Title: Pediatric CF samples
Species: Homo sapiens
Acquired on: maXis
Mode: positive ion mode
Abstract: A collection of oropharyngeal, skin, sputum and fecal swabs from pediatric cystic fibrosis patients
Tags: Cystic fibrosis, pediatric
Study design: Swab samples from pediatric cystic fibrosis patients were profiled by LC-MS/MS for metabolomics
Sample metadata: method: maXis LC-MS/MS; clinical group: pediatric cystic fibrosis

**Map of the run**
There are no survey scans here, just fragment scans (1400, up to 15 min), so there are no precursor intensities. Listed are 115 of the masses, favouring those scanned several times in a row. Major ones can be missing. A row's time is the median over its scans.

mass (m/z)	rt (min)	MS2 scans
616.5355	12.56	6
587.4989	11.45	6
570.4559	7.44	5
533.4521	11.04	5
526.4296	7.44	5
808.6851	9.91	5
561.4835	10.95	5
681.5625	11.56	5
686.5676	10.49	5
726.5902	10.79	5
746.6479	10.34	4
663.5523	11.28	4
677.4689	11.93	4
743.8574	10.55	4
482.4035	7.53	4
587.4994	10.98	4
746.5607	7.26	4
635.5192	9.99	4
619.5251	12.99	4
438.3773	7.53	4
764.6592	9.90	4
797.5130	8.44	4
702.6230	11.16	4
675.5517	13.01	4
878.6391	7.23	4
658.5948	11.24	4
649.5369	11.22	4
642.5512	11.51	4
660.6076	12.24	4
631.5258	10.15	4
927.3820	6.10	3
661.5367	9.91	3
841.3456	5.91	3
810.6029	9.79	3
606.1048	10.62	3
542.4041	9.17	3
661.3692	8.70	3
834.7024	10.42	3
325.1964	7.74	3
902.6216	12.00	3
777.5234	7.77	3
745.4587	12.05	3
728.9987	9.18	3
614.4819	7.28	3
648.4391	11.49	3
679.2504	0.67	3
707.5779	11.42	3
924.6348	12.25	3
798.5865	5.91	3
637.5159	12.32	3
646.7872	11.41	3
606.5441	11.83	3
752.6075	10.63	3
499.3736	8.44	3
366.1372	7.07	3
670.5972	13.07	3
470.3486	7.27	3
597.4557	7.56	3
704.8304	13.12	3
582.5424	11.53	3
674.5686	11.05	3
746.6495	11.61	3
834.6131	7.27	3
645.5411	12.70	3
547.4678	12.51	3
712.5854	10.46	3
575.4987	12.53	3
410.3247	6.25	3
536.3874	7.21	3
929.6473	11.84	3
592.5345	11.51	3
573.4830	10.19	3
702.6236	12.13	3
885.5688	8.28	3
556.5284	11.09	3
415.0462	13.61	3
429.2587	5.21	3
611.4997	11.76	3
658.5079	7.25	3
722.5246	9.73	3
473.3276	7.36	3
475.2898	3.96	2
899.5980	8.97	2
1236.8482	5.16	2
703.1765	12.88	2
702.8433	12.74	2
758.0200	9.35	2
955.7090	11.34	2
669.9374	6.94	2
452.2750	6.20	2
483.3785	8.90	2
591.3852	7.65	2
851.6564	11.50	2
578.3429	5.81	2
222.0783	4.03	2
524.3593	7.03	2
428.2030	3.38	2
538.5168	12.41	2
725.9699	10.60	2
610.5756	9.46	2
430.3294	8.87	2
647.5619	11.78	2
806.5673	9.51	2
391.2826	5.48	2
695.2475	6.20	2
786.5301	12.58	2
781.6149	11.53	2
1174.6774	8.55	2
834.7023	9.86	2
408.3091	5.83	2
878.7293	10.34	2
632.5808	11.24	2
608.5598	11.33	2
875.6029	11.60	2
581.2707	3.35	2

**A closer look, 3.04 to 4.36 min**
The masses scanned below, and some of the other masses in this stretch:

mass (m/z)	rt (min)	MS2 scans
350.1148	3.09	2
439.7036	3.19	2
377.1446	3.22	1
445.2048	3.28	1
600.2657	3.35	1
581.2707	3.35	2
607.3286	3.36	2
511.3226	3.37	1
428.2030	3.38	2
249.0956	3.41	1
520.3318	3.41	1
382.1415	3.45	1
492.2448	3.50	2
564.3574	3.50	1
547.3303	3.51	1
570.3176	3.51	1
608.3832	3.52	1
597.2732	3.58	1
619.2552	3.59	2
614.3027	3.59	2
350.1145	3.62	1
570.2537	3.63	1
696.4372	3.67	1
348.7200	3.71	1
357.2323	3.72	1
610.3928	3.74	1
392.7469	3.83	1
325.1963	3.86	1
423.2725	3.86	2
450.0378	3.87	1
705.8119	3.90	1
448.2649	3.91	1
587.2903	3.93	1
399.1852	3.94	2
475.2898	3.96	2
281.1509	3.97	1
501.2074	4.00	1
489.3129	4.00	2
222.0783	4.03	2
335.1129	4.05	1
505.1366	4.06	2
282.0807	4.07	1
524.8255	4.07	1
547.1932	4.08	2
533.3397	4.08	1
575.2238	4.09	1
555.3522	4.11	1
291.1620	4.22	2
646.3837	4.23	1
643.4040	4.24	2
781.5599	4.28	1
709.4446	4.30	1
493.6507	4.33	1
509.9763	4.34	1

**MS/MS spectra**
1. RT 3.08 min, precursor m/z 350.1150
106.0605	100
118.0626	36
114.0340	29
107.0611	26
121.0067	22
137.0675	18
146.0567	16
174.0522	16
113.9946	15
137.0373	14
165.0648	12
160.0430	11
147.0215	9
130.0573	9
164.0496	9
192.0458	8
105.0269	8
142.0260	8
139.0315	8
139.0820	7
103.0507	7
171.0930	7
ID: [M+H]+ of C16H19N3O4S; a weak lead is Ampicillin, CC1(C)SC2C(NC(=O)C(N)c3ccccc3)C(=O)N2C1C(=O)O or something close to it.
Assigned peaks:
m/z 165.0648 C8H9N2O2+
m/z 160.0430 C6H10NO2S+
m/z 139.0315 C6H7N2S+
m/z 121.0067 C2H5N2O2S+
m/z 113.9946 C4H2O4+•
m/z 103.0507 C3H7N2O2+
Ranked candidates for C16H19N3O4S [M+H]+:
Ampicillin, CC1(C)SC2C(NC(=O)C(N)c3ccccc3)C(=O)N2C1C(=O)O, p=37%
something else, p=63%

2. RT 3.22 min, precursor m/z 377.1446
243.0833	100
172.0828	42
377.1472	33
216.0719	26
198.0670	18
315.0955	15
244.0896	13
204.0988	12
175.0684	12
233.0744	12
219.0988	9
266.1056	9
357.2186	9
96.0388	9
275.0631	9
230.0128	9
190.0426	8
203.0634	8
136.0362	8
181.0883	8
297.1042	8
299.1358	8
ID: [M+H]+ of C17H20N4O6; best candidate, uncertain: Riboflavin, Cc1cc2nc3c(=O)[nH]c(=O)nc-3n(CC(O)C(O)C(O)CO)c2cc1C. Class: Pteridines and derivatives.
Assigned peaks:
m/z 377.1472 C17H21N4O6+ precursor
m/z 315.0955 C16H15N2O5+ loss of CH6N2O
m/z 243.0833 C9H13N3O5+•
m/z 198.0670 C13H10O2+•
Ranked candidates for C17H20N4O6 [M+H]+:
Riboflavin, Cc1cc2nc3c(=O)[nH]c(=O)nc-3n(CC(O)C(O)C(O)CO)c2cc1C, p=58%
Cc1ccc2c(nc3c(=O)[nH]c(=O)nc-3n2CC(O)C(O)C(O)CO)c1C, p=9%
Cc1cc2nc3c(=O)n(O)c(=O)nc-3n(CC(O)C(O)CCO)c2cc1C (in silico), p=4%
something else, p=29%

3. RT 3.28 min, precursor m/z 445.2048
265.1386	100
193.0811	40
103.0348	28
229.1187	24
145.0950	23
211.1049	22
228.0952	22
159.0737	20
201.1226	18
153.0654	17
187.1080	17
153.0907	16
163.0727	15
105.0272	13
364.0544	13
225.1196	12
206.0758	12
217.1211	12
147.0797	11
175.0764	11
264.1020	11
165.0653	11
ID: By mass alone: 153.0654 C7H9N2O2+. Formula: undetermined. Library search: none.

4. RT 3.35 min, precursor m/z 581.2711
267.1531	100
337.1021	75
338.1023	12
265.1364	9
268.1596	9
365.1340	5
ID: Tentative composition C31H42NaO9+. A better scan would help confirm this. Some main peaks are unassigned, so the spectrum may be mixed.

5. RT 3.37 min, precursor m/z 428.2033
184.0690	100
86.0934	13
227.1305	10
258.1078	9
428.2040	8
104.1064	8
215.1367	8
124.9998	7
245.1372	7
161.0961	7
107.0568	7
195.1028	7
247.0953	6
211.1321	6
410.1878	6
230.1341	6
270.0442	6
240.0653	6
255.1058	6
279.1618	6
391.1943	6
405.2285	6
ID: Tentative composition C17H35NO9P+.

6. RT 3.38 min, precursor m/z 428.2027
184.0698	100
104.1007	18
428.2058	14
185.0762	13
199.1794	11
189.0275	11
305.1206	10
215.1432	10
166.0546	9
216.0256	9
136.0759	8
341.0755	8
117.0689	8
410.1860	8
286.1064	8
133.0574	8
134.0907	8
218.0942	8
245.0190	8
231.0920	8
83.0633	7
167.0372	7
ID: By mass alone: 136.0759 C8H10NO+, 117.0689 C9H9+. Formula: undetermined. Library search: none.

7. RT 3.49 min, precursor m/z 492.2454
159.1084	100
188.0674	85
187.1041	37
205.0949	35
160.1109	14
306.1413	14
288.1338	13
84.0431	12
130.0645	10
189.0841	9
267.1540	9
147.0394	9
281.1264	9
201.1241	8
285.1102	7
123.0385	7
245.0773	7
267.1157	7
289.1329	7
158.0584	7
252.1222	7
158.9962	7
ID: Likely formula C23H33N5O7 ([M+H]+, ion C23H34N5O7+). A better scan would help confirm this.
Assigned peaks:
m/z 288.1338 C15H18N3O3+
m/z 267.1540 C10H23N2O6+
m/z 252.1222 C13H18NO4+
m/z 245.0773 C9H13N2O6+
m/z 147.0394 C4H7N2O4+
m/z 130.0645 C9H8N+
Ranked candidates for C23H33N5O7 [M+H]+:
CC(C)C(NC(=O)C(N)CO)C(=O)NC(C(=O)NC(Cc1c[nH]c2ccccc12)C(=O)O)C(C)O (in silico), p=19%
something else, p=81%

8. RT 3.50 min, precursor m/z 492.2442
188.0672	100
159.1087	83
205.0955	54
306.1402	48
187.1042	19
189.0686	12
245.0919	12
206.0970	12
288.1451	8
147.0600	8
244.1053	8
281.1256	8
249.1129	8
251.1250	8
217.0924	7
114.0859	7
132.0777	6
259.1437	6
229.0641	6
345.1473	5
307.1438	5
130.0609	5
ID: Likely formula C23H33N5O7 ([M+H]+, ion C23H34N5O7+).
Assigned peaks:
m/z 306.1402 C10H20N5O6+
m/z 288.1451 C14H18N5O2+
m/z 259.1437 C15H19N2O2+
m/z 249.1129 C15H13N4+
m/z 245.0919 C13H13N2O3+
m/z 229.0641 C17H9O+
m/z 217.0924 C7H13N4O4+
m/z 130.0609 C4H8N3O2+
Ranked candidates for C23H33N5O7 [M+H]+:
CC(C)C(NC(=O)C(N)CO)C(=O)NC(C(=O)NC(Cc1c[nH]c2ccccc12)C(=O)O)C(C)O (in silico), p=21%
something else, p=79%

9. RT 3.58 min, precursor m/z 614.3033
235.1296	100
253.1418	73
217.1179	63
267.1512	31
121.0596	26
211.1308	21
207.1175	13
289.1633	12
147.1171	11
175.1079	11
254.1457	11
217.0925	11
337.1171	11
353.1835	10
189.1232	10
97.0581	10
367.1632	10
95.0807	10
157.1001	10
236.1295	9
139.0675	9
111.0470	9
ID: Tentative composition C26H48NO15+. This ion alone may not settle the call.

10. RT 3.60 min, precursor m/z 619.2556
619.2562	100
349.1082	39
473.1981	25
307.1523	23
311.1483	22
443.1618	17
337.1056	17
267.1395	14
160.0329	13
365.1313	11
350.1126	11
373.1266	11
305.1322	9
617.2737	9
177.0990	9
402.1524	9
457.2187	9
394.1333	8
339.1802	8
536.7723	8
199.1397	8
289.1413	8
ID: Tentative composition C26H44NaO15+. A better scan would help confirm this.
Assigned peaks:
m/z 619.2562 C26H44NaO15+ precursor
m/z 473.1981 C20H34NaO11+
m/z 402.1524 C18H26O10+•
m/z 349.1082 C12H22NaO10+
m/z 339.1802 C18H27O6+
m/z 311.1483 C16H23O6+
m/z 305.1322 C24H17+

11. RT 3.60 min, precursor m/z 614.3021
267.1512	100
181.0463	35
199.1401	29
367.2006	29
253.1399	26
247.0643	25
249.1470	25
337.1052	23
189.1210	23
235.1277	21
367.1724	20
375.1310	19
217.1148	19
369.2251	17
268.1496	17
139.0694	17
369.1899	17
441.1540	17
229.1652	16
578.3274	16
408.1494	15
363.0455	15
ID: Tentative composition C26H48NO15+. This ion alone may not settle the call.

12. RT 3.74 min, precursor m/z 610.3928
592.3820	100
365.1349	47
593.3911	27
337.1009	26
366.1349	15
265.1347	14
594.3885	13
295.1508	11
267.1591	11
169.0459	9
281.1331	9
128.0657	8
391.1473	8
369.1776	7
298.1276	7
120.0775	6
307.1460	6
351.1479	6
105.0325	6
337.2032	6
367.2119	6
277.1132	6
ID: Tentative composition C33H56NO9+. Class: Steroids and steroid derivatives.
Assigned peaks:
m/z 593.3911 C33H55NO8+•
m/z 592.3820 C33H54NO8+ loss of H2O
m/z 367.2119 C20H31O6+
m/z 307.1460 C24H19+
m/z 298.1276 C14H20NO6+
m/z 281.1331 C22H17+
m/z 267.1591 C15H23O4+
m/z 105.0325 C7H5O+

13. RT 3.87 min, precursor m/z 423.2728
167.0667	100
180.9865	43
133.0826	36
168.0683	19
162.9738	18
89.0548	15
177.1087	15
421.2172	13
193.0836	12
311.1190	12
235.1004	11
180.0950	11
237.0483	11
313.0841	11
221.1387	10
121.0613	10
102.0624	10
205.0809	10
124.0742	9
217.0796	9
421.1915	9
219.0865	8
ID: Tentative composition C24H39O6+. A better scan would help confirm this. Some main peaks are unassigned, so the spectrum may be mixed.

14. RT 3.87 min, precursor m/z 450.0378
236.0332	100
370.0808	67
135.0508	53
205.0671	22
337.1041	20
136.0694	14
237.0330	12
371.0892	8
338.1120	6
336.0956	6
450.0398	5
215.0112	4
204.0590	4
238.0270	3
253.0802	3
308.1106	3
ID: [M+H]+ of C16H14F3N3O5S2; a weak lead is Cc1c(OCC(F)(F)F)ccnc1CSc1nc2ccc(OS(=O)(=O)O)cc2[nH]1 or something close to it.
Assigned peaks:
m/z 450.0398 C16H15F3N3O5S2+ precursor
m/z 370.0808 C16H15F3N3O2S+ loss of SO3
m/z 336.0956 C16H13F3N3O2+
Ranked candidates for C16H14F3N3O5S2 [M+H]+:
Cc1c(OCC(F)(F)F)ccnc1CSc1nc2ccc(OS(=O)(=O)O)cc2[nH]1, p=39%
Cc1c(OCC(F)(F)F)ccnc1CSc1nc2c(OS(=O)(=O)O)cccc2[nH]1, p=29%
something else, p=32%

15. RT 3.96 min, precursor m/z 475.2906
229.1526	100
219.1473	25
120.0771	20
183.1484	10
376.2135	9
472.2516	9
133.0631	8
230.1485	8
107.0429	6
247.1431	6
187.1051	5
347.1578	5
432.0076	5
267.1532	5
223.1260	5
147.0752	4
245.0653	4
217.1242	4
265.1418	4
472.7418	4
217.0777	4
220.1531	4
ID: Tentative composition C25H39N4O5+.

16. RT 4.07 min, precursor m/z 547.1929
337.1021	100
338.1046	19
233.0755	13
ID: Candidate ion formulas, none certain: C23H35N2O11S+ 0.09. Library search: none.

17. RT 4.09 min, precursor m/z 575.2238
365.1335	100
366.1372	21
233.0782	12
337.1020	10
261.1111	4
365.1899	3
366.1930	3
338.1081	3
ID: Likely formula C31H36O9 ([M+Na]+, ion C31H36NaO9+). A better scan would help confirm this.
Assigned peaks:
m/z 365.1335 C20H22NaO5+
m/z 233.0782 C11H14NaO4+

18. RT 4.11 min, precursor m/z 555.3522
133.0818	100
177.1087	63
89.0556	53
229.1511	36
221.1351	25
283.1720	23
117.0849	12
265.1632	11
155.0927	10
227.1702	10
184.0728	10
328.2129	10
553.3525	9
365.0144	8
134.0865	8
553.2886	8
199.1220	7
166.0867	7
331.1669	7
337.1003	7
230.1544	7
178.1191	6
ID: Tentative composition C30H51O9+. A better scan would help confirm this. Some main peaks are unassigned, so the spectrum may be mixed.

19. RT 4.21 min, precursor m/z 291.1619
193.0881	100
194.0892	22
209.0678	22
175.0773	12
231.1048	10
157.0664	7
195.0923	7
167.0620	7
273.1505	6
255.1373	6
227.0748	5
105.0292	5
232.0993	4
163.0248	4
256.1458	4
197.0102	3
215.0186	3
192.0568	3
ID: Candidate ion formulas, none certain: C14H27O4S+ 0.29. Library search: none.

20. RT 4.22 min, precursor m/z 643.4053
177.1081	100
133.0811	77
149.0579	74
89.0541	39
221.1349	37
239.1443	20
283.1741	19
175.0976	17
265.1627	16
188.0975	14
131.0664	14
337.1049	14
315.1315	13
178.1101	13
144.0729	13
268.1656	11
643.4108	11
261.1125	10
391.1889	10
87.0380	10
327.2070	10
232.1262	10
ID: Tentative composition C34H59O11+. A better scan would help confirm this. Some main peaks are unassigned, so the spectrum may be mixed.

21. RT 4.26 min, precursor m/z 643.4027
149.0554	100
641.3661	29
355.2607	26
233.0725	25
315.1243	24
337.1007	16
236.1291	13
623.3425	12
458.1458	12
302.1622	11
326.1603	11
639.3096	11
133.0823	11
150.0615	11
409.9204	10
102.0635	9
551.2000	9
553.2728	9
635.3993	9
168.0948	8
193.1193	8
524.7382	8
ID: Tentative composition C34H59O11+. A better scan would help confirm this. Some main peaks are unassigned, so the spectrum may be mixed.

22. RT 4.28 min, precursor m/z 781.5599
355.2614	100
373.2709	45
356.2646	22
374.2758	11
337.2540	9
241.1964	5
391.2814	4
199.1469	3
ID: Composition C48H77O8+; not identified further. Class: Steroids and steroid derivatives.
Assigned peaks:
m/z 391.2814 C24H39O4+
m/z 373.2709 C24H37O3+
m/z 355.2614 C24H35O2+

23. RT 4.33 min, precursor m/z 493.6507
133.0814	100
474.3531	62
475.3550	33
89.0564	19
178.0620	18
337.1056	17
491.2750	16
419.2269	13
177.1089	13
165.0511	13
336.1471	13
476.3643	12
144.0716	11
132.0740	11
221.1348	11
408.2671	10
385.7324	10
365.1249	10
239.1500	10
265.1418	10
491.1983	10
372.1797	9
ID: Formula: undetermined. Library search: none.

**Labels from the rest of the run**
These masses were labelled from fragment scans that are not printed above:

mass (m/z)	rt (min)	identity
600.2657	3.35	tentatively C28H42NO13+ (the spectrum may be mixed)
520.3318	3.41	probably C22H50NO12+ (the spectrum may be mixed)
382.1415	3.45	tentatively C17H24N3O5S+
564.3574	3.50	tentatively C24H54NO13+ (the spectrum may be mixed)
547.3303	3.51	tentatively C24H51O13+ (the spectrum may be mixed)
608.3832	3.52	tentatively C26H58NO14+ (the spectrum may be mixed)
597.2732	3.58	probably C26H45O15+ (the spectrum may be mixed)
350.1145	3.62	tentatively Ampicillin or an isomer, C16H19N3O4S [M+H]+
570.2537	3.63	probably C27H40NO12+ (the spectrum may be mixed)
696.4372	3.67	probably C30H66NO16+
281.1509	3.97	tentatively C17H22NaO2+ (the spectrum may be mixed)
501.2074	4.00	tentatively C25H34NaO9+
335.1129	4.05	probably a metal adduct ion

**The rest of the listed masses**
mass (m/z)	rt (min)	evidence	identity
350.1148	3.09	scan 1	tentatively Ampicillin or an isomer, C16H19N3O4S [M+H]+
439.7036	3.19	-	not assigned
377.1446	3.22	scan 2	tentatively Riboflavin, C17H20N4O6 [M+H]+
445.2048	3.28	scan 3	not assigned
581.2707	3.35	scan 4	tentatively C31H42NaO9+ (the spectrum may be mixed)
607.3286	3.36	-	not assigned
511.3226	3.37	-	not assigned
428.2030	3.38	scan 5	tentatively C17H35NO9P+
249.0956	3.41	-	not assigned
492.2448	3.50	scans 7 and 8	probably C23H33N5O7 [M+H]+
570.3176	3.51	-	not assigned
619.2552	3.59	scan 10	tentatively C26H44NaO15+
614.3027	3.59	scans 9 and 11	tentatively C26H48NO15+
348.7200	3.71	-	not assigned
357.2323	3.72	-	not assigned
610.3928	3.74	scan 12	tentatively C33H56NO9+
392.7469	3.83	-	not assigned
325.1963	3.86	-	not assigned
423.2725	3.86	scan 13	tentatively C24H39O6+ (the spectrum may be mixed)
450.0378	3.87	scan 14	tentatively Cc1c(OCC(F)(F)F)ccnc1CSc1nc2ccc(OS(=O)(=O)O)cc2[nH]1 or an isomer, C16H14F3N3O5S2 [M+H]+
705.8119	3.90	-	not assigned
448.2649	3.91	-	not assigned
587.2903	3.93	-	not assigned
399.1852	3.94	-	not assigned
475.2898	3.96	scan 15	tentatively C25H39N4O5+
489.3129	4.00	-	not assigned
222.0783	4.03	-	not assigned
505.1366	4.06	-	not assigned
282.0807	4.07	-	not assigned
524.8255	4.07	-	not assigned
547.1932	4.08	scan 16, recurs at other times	not assigned (perhaps background, or a peak's tail)
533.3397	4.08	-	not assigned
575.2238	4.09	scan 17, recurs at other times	probably C31H36O9 [M+Na]+ (perhaps background, or a peak's tail)
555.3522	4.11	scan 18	tentatively C30H51O9+ (the spectrum may be mixed)
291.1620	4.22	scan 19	not assigned
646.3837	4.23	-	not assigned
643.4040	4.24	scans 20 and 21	tentatively C34H59O11+ (the spectrum may be mixed)
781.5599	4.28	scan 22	C48H77O8+
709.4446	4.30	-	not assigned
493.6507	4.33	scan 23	not assigned
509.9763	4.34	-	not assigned